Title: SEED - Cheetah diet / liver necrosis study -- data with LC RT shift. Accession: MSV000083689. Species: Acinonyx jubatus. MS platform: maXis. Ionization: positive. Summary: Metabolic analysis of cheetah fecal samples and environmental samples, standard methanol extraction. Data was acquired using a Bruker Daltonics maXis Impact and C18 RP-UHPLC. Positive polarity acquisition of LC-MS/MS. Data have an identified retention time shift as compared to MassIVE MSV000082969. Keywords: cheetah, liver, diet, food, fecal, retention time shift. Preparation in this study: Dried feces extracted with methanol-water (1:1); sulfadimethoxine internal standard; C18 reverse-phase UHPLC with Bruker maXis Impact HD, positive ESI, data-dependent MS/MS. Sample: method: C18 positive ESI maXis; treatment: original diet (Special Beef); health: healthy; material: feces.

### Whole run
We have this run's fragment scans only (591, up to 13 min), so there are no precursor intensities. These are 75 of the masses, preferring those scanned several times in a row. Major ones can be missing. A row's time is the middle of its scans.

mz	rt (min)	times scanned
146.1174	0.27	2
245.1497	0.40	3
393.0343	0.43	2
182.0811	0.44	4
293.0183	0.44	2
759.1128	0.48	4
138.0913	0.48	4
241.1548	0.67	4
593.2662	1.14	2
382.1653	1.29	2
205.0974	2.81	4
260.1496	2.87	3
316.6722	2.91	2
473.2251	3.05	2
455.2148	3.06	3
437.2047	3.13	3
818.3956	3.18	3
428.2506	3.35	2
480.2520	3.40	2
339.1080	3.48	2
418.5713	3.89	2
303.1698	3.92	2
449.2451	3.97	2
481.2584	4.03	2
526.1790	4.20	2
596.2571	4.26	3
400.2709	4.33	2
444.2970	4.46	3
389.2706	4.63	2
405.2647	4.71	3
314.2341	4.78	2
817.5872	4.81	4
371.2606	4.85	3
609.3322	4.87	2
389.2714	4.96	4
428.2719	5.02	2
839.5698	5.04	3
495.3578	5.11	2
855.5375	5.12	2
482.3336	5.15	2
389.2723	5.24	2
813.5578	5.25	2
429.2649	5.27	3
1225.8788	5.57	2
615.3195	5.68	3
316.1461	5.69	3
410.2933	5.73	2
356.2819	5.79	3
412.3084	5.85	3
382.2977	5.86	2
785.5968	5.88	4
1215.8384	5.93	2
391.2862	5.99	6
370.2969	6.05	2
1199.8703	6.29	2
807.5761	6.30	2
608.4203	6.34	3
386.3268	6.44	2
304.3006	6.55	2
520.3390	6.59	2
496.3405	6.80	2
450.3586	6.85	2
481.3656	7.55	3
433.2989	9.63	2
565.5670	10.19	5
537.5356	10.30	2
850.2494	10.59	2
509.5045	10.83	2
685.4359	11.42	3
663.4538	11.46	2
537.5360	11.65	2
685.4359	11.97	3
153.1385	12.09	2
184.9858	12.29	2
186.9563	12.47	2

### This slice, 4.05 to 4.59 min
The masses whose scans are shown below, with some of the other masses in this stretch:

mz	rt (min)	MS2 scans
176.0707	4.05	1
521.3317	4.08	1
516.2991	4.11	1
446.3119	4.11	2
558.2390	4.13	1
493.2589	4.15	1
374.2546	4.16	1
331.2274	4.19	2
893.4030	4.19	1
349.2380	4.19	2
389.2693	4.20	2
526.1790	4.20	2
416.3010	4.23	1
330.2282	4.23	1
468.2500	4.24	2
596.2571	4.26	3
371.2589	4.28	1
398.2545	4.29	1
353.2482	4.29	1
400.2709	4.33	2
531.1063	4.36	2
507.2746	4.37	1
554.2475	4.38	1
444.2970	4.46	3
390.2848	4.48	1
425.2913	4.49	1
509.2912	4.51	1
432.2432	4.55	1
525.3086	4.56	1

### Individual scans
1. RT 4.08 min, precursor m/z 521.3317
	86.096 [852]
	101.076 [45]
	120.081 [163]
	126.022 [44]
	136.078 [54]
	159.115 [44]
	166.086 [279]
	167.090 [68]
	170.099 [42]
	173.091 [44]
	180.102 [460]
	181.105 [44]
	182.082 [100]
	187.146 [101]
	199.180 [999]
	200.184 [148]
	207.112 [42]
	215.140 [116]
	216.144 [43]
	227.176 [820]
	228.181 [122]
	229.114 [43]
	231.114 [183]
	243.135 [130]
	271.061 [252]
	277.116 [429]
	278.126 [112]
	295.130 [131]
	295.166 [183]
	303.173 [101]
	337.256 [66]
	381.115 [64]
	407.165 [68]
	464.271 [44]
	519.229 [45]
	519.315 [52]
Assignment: C27H45N4O6+; most likely C27H44N4O6 as [M+H]+. No structure assigned. A better scan would help confirm this. Estimated probability 0.73.
Peak assignments:
- 464.271 C24H38N3O6+ (C3H7N lost)
- 303.173 C17H23N2O3+
- 295.166 C15H23N2O4+
- 295.130 C14H19N2O5+
- 243.135 C11H19N2O4+
- 231.114 C13H15N2O2+
- 229.114 C5H17N4O6+
- 227.176 C12H23N2O2+
- 215.140 C10H19N2O3+
- 207.112 C11H15N2O2+
- 199.180 C11H23N2O+
- 187.146 C9H19N2O2+
- 182.082 C9H12NO3+
- 180.102 C10H14NO2+
- 173.091 C7H13N2O3+
- 166.086 C9H12NO2+
- 159.115 C7H15N2O2+
- 136.078 C8H10NO+
- 120.081 C8H10N+
- 86.096 C5H12N+

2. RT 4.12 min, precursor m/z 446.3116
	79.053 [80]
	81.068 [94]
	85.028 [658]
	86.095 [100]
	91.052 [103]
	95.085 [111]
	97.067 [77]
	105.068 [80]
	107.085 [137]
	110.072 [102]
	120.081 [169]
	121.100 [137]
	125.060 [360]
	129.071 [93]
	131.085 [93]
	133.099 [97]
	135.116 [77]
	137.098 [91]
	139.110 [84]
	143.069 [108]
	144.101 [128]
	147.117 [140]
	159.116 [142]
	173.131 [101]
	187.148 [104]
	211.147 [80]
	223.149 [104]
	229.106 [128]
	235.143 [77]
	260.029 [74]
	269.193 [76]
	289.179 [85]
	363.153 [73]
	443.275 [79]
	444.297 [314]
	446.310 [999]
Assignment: C23H44NO7+; most likely C23H43NO7 as [M+H]+. No structure assigned. A better scan would help confirm this. Estimated probability 0.80.
Peak assignments:
- 446.310 C23H44NO7+ precursor
- 229.106 C11H17O5+
- 223.149 C17H19+
- 211.147 C16H19+
- 187.148 C14H19+
- 173.131 C13H17+
- 159.116 C12H15+
- 147.117 C11H15+
- 144.101 C7H14NO2+
- 143.069 C7H11O3+
- 139.110 C9H15O+
- 137.098 C9H13O+
- 135.116 C10H15+
- 131.085 C10H11+
- 129.071 C10H9+
- 125.060 C7H9O2+
- 121.100 C9H13+
- 120.081 C8H10N+
- 107.085 C8H11+
- 105.068 C8H9+
- 97.067 C6H9O+
- 95.085 C7H11+
- 86.095 C5H12N+
- 85.028 C4H5O2+
- 79.053 C6H7+

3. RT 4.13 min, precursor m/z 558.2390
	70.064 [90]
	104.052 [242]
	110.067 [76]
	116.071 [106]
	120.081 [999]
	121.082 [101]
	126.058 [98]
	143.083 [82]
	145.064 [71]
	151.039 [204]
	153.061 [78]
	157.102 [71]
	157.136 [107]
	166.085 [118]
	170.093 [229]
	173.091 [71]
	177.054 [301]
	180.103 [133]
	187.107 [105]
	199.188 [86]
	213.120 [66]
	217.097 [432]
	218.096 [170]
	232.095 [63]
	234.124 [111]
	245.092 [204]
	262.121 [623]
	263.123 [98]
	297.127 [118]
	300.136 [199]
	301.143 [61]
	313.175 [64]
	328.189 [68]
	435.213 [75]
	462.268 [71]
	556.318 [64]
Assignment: Ion formula probably C27H36N5O6S+. Estimated probability 0.56.
Peak assignments:
- 435.213 C26H31N2O2S+
- 234.124 C12H16N3O2+
- 217.097 C12H13N2O2+
- 213.120 C5H17N4O5+
- 180.103 C10H14NO2+
- 177.054 C10H9O3+
- 170.093 C7H12N3O2+
- 157.102 C12H13+
- 151.039 C8H7O3+
- 143.083 C6H11N2O2+
- 120.081 C8H10N+
- 116.071 C5H10NO2+
- 104.052 C4H10NS+
- 70.064 C4H8N+
Ranked candidates for C27H35N5O6S [M+H]+:
- CSCCC(NC(=O)C(CC(N)=O)NC(=O)C(N)Cc1ccccc1)C(=O)NC(Cc1ccccc1)C(=O)O (23%)
- other (77%)

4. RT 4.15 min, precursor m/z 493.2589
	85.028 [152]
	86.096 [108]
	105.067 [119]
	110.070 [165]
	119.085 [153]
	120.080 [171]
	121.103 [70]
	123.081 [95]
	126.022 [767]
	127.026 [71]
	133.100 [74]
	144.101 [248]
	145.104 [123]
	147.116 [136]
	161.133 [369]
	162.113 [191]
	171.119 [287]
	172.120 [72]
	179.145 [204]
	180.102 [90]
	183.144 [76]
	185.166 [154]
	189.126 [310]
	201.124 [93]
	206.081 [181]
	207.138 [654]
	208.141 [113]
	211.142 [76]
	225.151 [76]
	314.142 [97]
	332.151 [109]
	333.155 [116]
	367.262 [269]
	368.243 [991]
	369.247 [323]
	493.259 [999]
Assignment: Small ions: 86.096 C5H12N+.

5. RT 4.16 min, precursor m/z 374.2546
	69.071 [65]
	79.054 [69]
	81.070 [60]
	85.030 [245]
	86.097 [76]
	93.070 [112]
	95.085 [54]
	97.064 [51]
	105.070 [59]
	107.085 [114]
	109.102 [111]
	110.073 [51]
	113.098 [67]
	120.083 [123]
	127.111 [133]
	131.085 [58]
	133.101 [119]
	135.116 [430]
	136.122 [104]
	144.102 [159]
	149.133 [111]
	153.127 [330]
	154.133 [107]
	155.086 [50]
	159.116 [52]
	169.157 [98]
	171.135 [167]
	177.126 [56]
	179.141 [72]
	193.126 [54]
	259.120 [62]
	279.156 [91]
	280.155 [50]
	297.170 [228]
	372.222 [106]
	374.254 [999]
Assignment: acylcarnitine; CAR 12:1;O2; C19H35NO6; [M+H]+.
Peak assignments:
- 374.254 C19H36NO6+ precursor
- 297.170 C16H25O5+
- 259.120 C12H19O6+
- 177.126 C12H17O+
- 169.157 C11H21O+
- 159.116 C12H15+
- 155.086 C12H11+
- 153.127 C10H17O+
- 149.133 C11H17+
- 144.102 C7H14NO2+
- 135.116 C10H15+
- 133.101 C10H13+
- 131.085 C10H11+
- 127.111 C8H15O+
- 120.083 C8H10N+
- 113.098 C7H13O+
- 109.102 C8H13+
- 107.085 C8H11+
- 105.070 C8H9+
- 97.064 C6H9O+
- 95.085 C7H11+
- 93.070 C7H9+
- 86.097 C5H12N+
- 85.030 C4H5O2+
- 81.070 C6H9+
- 79.054 C6H7+
- 69.071 C5H9+

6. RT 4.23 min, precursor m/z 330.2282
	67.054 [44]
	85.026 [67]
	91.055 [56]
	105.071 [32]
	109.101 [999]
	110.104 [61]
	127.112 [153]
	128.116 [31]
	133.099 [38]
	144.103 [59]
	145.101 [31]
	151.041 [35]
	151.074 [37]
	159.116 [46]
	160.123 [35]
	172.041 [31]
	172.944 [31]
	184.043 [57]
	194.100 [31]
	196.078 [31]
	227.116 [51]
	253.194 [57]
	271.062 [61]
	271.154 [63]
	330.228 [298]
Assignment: The ion is C17H32NO5+. Estimated probability 0.91.
Peak assignments:
- 330.228 C17H32NO5+ precursor
- 271.154 C14H23O5+ (C3H9N lost)
- 159.116 C12H15+
- 144.103 C7H14NO2+
- 127.112 C8H15O+
- 109.101 C8H13+
- 91.055 C7H7+
- 67.054 C5H7+

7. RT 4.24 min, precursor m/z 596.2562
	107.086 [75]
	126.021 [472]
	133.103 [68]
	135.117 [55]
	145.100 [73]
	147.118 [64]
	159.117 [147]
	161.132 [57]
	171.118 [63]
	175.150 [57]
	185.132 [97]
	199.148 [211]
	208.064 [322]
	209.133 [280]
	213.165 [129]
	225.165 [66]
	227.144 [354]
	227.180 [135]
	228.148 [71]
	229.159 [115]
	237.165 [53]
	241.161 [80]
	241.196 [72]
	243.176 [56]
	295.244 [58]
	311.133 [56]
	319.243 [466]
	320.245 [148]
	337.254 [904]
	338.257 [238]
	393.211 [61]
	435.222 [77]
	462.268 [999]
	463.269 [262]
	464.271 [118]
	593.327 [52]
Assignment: [M+H]+ of C26H45NO10S2; a weak lead is 3-Sulfocholyltaurine, CC(CCC(=O)NCCS(=O)(=O)O)C1CCC2C3C(O)CC4CC(OS(=O)(=O)O)CCC4(C)C3CC(O)C12C or something close to it. Estimated probability 0.52. Likely class: Steroids and steroid derivatives.
Peak assignments:
- 241.196 C18H25+
- 229.159 C16H21O+
- 227.180 C17H23+
- 227.144 C16H19O+
- 225.165 C17H21+
- 213.165 C16H21+
- 209.133 C16H17+
- 208.064 C7H14NO4S+
- 199.148 C15H19+
- 185.132 C14H17+
- 175.150 C13H19+
- 171.118 C13H15+
- 161.132 C12H17+
- 159.117 C12H15+
- 147.118 C11H15+
- 145.100 C11H13+
- 135.117 C10H15+
- 133.103 C10H13+
- 126.021 C2H8NO3S+
- 107.086 C8H11+
Ranked candidates for C26H45NO10S2 [M+H]+:
- 3-Sulfocholyltaurine, CC(CCC(=O)NCCS(=O)(=O)O)C1CCC2C3C(O)CC4CC(OS(=O)(=O)O)CCC4(C)C3CC(O)C12C (40%)
- CC(CCC(=O)NCCS(=O)(=O)O)C1CCC2C3C(OS(=O)(=O)O)CC4CC(O)CCC4(C)C3CC(O)C12C (13%)
- CC(CCC(=O)NCCS(=O)(=O)O)C1CCC2C3C(OS(=O)(=O)O)C(O)C4CC(O)CCC4(C)C3CCC12C (6%)
- other (41%)

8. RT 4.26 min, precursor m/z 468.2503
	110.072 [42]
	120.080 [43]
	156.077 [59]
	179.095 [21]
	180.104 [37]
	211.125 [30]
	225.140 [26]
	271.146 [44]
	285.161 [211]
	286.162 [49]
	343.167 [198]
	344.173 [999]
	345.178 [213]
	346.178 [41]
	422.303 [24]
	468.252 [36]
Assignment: Ion formula probably C26H34N3O5+. A better scan would help confirm this. Estimated probability 0.68.
Peak assignments:
- 468.252 C26H34N3O5+ precursor
- 156.077 C6H10N3O2+
- 120.080 C8H10N+
- 110.072 C5H8N3+

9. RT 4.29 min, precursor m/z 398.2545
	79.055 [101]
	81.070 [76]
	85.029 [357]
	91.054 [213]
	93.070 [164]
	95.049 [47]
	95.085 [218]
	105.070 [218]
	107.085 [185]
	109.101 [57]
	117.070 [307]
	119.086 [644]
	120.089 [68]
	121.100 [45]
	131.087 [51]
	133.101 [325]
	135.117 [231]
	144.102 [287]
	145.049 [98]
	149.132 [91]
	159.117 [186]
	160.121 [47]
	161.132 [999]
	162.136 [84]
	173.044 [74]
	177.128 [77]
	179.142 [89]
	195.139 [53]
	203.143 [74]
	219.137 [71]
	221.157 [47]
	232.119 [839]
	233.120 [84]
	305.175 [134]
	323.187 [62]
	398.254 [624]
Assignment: C21H36NO6+; most likely C21H35NO6 as [M+H]+. No structure assigned. Estimated probability 0.77.
Peak assignments:
- 398.254 C21H36NO6+ precursor
- 323.187 C18H27O5+ (C3H9NO lost)
- 305.175 C18H25O4+
- 232.119 C10H18NO5+
- 219.137 C14H19O2+
- 203.143 C14H19O+
- 195.139 C12H19O2+
- 179.142 C12H19O+
- 177.128 C12H17O+
- 173.044 C7H9O5+
- 161.132 C12H17+
- 159.117 C12H15+
- 149.132 C11H17+
- 145.049 C6H9O4+
- 144.102 C7H14NO2+
- 135.117 C10H15+
- 133.101 C10H13+
- 131.087 C10H11+
- 121.100 C9H13+
- 119.086 C9H11+
- 117.070 C9H9+
- 109.101 C8H13+
- 107.085 C8H11+
- 105.070 C8H9+
- 95.085 C7H11+
- 95.049 C6H7O+
- 93.070 C7H9+
- 91.054 C7H7+
- 85.029 C4H5O2+
- 81.070 C6H9+
- 79.055 C6H7+

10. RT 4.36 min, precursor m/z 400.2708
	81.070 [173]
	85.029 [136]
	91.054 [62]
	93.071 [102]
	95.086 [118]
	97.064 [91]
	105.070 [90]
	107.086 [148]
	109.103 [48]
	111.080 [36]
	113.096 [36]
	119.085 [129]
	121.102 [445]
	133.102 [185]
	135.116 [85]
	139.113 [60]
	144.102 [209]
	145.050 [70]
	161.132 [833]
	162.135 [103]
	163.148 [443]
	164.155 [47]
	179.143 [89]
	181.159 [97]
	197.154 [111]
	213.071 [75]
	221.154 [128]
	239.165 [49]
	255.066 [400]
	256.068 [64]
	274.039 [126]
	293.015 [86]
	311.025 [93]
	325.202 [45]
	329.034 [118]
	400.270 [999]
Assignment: Ion formula probably C21H38NO6+. Estimated probability 0.69.
Peak assignments:
- 400.270 C21H38NO6+ precursor
- 325.202 C18H29O5+ (C3H9NO lost)
- 239.165 C14H23O3+
- 221.154 C14H21O2+
- 197.154 C12H21O2+
- 181.159 C12H21O+
- 179.143 C12H19O+
- 163.148 C12H19+
- 161.132 C12H17+
- 145.050 C6H9O4+
- 144.102 C7H14NO2+
- 139.113 C9H15O+
- 135.116 C10H15+
- 133.102 C10H13+
- 121.102 C9H13+
- 119.085 C9H11+
- 113.096 C7H13O+
- 111.080 C7H11O+
- 109.103 C8H13+
- 107.086 C8H11+
- 105.070 C8H9+
- 97.064 C6H9O+
- 95.086 C7H11+
- 93.071 C7H9+
- 91.054 C7H7+
- 85.029 C4H5O2+
- 81.070 C6H9+

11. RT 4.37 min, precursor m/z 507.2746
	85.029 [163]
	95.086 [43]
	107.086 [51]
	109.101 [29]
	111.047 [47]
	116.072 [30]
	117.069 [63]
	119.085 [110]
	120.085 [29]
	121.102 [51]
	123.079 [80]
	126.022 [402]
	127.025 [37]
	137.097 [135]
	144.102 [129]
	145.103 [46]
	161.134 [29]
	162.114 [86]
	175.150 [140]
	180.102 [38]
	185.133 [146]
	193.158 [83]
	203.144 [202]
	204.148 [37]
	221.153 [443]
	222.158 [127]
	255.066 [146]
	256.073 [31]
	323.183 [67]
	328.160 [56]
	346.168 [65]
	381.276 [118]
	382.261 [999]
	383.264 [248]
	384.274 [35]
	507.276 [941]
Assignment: Ion formula probably C23H43N2O8S+. Estimated probability 0.51.
Peak assignments:
- 507.276 C23H43N2O8S+ precursor
- 346.168 C16H28NO5S+
- 328.160 C16H26NO4S+
- 221.153 C14H21O2+
- 203.144 C14H19O+
- 193.158 C13H21O+
- 185.133 C14H17+
- 162.114 C7H16NO3+
- 144.102 C7H14NO2+
- 137.097 C9H13O+
- 126.022 C2H8NO3S+
- 123.079 C8H11O+
- 121.102 C9H13+
- 119.085 C9H11+
- 117.069 C9H9+
- 107.086 C8H11+
- 95.086 C7H11+
- 85.029 C4H5O2+

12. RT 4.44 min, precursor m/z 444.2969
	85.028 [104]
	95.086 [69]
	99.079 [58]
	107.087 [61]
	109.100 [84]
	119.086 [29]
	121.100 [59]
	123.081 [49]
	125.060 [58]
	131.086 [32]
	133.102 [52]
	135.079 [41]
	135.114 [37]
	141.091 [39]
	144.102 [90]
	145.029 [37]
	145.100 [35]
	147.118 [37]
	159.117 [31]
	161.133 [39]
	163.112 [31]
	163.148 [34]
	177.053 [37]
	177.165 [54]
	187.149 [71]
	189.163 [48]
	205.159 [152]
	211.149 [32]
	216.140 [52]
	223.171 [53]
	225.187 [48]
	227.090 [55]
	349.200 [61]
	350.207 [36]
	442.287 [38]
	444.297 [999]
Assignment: Ion formula probably C23H42NO7+. Estimated probability 0.69.
Peak assignments:
- 444.297 C23H42NO7+ precursor
- 349.200 C20H29O5+
- 227.090 C11H15O5+
- 225.187 C14H25O2+
- 223.171 C14H23O2+
- 216.140 C14H18NO+
- 211.149 C16H19+
- 205.159 C14H21O+
- 189.163 C14H21+
- 187.149 C14H19+
- 177.165 C13H21+
- 177.053 C10H9O3+
- 163.148 C12H19+
- 163.112 C11H15O+
- 161.133 C12H17+
- 159.117 C12H15+
- 147.118 C11H15+
- 145.100 C11H13+
- 145.029 C9H5O2+
- 144.102 C7H14NO2+
- 141.091 C8H13O2+
- 135.079 C9H11O+
- 133.102 C10H13+
- 131.086 C10H11+
- 125.060 C7H9O2+
- 123.081 C8H11O+
- 121.100 C9H13+
- 119.086 C9H11+
- 109.100 C8H13+
- 107.087 C8H11+
- 99.079 C6H11O+
- 95.086 C7H11+
- 85.028 C4H5O2+

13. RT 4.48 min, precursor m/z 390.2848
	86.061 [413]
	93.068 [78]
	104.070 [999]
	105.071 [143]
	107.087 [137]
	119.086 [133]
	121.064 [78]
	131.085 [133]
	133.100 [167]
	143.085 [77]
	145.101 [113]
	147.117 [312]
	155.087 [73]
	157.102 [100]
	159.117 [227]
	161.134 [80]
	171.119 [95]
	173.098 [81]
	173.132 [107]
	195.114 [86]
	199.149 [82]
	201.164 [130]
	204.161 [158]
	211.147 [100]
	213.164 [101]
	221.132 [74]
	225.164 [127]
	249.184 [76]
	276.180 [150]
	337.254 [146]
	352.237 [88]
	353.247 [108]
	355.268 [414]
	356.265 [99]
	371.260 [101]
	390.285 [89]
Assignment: Candidate ion formulas, none certain: C20H40NO6+, score 0.53. If C20H40NO6+: peaks explained: 276.180 C13H26NO5+, 213.164 C16H21+, 211.147 C16H19+, 204.161 C10H22NO3+, 201.164 C15H21+, 199.149 C15H19+, 173.132 C13H17+, 173.098 C12H13O+, 171.119 C13H15+, 161.134 C12H17+, 159.117 C12H15+, 157.102 C12H13+, 155.087 C12H11+, 147.117 C11H15+, 145.101 C11H13+, 143.085 C11H11+, 133.100 C10H13+, 131.085 C10H11+, 121.064 C8H9O+, 119.086 C9H11+, 107.087 C8H11+.

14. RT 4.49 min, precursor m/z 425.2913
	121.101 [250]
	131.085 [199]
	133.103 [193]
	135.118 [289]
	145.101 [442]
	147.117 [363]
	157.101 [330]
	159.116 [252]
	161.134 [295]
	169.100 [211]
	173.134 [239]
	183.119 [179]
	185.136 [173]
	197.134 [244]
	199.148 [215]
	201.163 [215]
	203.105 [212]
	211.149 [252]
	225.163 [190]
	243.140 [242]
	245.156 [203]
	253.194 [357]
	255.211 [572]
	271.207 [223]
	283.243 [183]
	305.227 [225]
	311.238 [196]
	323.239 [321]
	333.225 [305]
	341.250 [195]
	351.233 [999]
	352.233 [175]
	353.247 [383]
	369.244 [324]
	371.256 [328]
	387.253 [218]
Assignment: C24H41O6+; most likely C24H40O6 as [M+H]+. No structure assigned. A better scan would help confirm this. Estimated probability 0.87.
Peak assignments:
- 371.256 C24H35O3+ (3 H2O lost)
- 353.247 C24H33O2+
- 341.250 C23H33O2+
- 333.225 C17H33O6+ (C7H8 lost)
- 323.239 C23H31O+
- 311.238 C22H31O+
- 305.227 C23H29+
- 283.243 C21H31+
- 225.163 C17H21+
- 211.149 C16H19+
- 203.105 C13H15O2+
- 201.163 C15H21+
- 199.148 C15H19+
- 197.134 C15H17+
- 183.119 C14H15+
- 173.134 C13H17+
- 169.100 C13H13+
- 161.134 C12H17+
- 159.116 C12H15+
- 157.101 C12H13+
- 147.117 C11H15+
- 145.101 C11H13+
- 135.118 C10H15+
- 133.103 C10H13+
- 131.085 C10H11+
- 121.101 C9H13+
Ranked candidates for C24H40O6 [M+H]+:
- CC(CCC(=O)O)C1CCC2C3C(O)C(O)C4CC(O)CCC4(C)C3CC(O)C12C (14%)
- CC(CCC(=O)O)C1(O)CCC2C3C(O)CC4CC(O)CCC4(C)C3CC(O)C21C (10%)
- CC(CCC(=O)O)C1C(O)CC2C3C(O)CC4CC(O)CCC4(C)C3CC(O)C21C (7%)
- 1beta-Hydroxycholic acid, CC(CCC(=O)O)C1CCC2C3C(O)CC4CC(O)CC(O)C4(C)C3CC(O)C12C (6%)
- other (63%)

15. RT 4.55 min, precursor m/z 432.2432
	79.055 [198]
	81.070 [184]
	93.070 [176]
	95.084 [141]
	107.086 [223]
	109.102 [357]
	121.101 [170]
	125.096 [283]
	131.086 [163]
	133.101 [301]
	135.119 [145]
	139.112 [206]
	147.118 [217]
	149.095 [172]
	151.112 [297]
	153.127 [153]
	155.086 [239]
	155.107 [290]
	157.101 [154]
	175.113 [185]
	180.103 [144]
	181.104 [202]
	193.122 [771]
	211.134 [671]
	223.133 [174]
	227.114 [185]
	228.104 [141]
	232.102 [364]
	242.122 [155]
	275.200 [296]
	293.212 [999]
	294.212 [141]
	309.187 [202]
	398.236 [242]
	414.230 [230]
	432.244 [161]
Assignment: Ion formula probably C21H38NO6S+. Estimated probability 0.65.
Peak assignments:
- 432.244 C21H38NO6S+ precursor
- 414.230 C21H36NO5S+ (H2O lost)
- 309.187 C18H29O2S+
- 294.212 C14H32NO3S+
- 275.200 C18H27O2+
- 242.122 C12H20NO2S+
- 232.102 C10H18NO3S+
- 223.133 C13H19O3+
- 211.134 C12H19O3+
- 193.122 C12H17O2+
- 181.104 C11H17S+
- 180.103 C10H14NO2+
- 175.113 C12H15O+
- 157.101 C12H13+
- 155.107 C9H15O2+
- 155.086 C12H11+
- 153.127 C10H17O+
- 151.112 C10H15O+
- 149.095 C10H13O+
- 147.118 C11H15+
- 139.112 C9H15O+
- 135.119 C10H15+
- 133.101 C10H13+
- 131.086 C10H11+
- 125.096 C8H13O+
- 121.101 C9H13+
- 109.102 C8H13+
- 107.086 C8H11+
- 95.084 C7H11+
- 93.070 C7H9+
- 81.070 C6H9+
- 79.055 C6H7+

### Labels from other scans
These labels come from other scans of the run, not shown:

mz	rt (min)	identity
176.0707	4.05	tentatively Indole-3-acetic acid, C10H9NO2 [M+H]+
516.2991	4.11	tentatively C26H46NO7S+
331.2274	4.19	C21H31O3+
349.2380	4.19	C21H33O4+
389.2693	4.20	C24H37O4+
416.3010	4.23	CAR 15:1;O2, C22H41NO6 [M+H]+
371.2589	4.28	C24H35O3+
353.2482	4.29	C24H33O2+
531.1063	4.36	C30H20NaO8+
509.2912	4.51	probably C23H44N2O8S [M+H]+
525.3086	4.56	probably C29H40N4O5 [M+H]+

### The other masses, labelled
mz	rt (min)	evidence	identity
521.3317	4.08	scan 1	probably C27H44N4O6 [M+H]+
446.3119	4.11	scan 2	probably C23H43NO7 [M+H]+
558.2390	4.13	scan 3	tentatively C27H36N5O6S+
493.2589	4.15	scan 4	not assigned
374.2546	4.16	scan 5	CAR 12:1;O2, C19H35NO6 [M+H]+
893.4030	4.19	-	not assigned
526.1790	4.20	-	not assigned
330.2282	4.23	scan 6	C17H32NO5+
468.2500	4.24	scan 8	tentatively C26H34N3O5+
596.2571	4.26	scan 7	tentatively 3-Sulfocholyltaurine or an isomer, C26H45NO10S2 [M+H]+
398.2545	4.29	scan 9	probably C21H35NO6 [M+H]+
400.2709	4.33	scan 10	tentatively C21H38NO6+
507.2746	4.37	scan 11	tentatively C23H43N2O8S+
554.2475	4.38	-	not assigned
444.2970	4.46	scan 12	tentatively C23H42NO7+
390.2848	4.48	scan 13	not assigned
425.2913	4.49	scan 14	probably C24H40O6 [M+H]+
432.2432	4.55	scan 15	tentatively C21H38NO6S+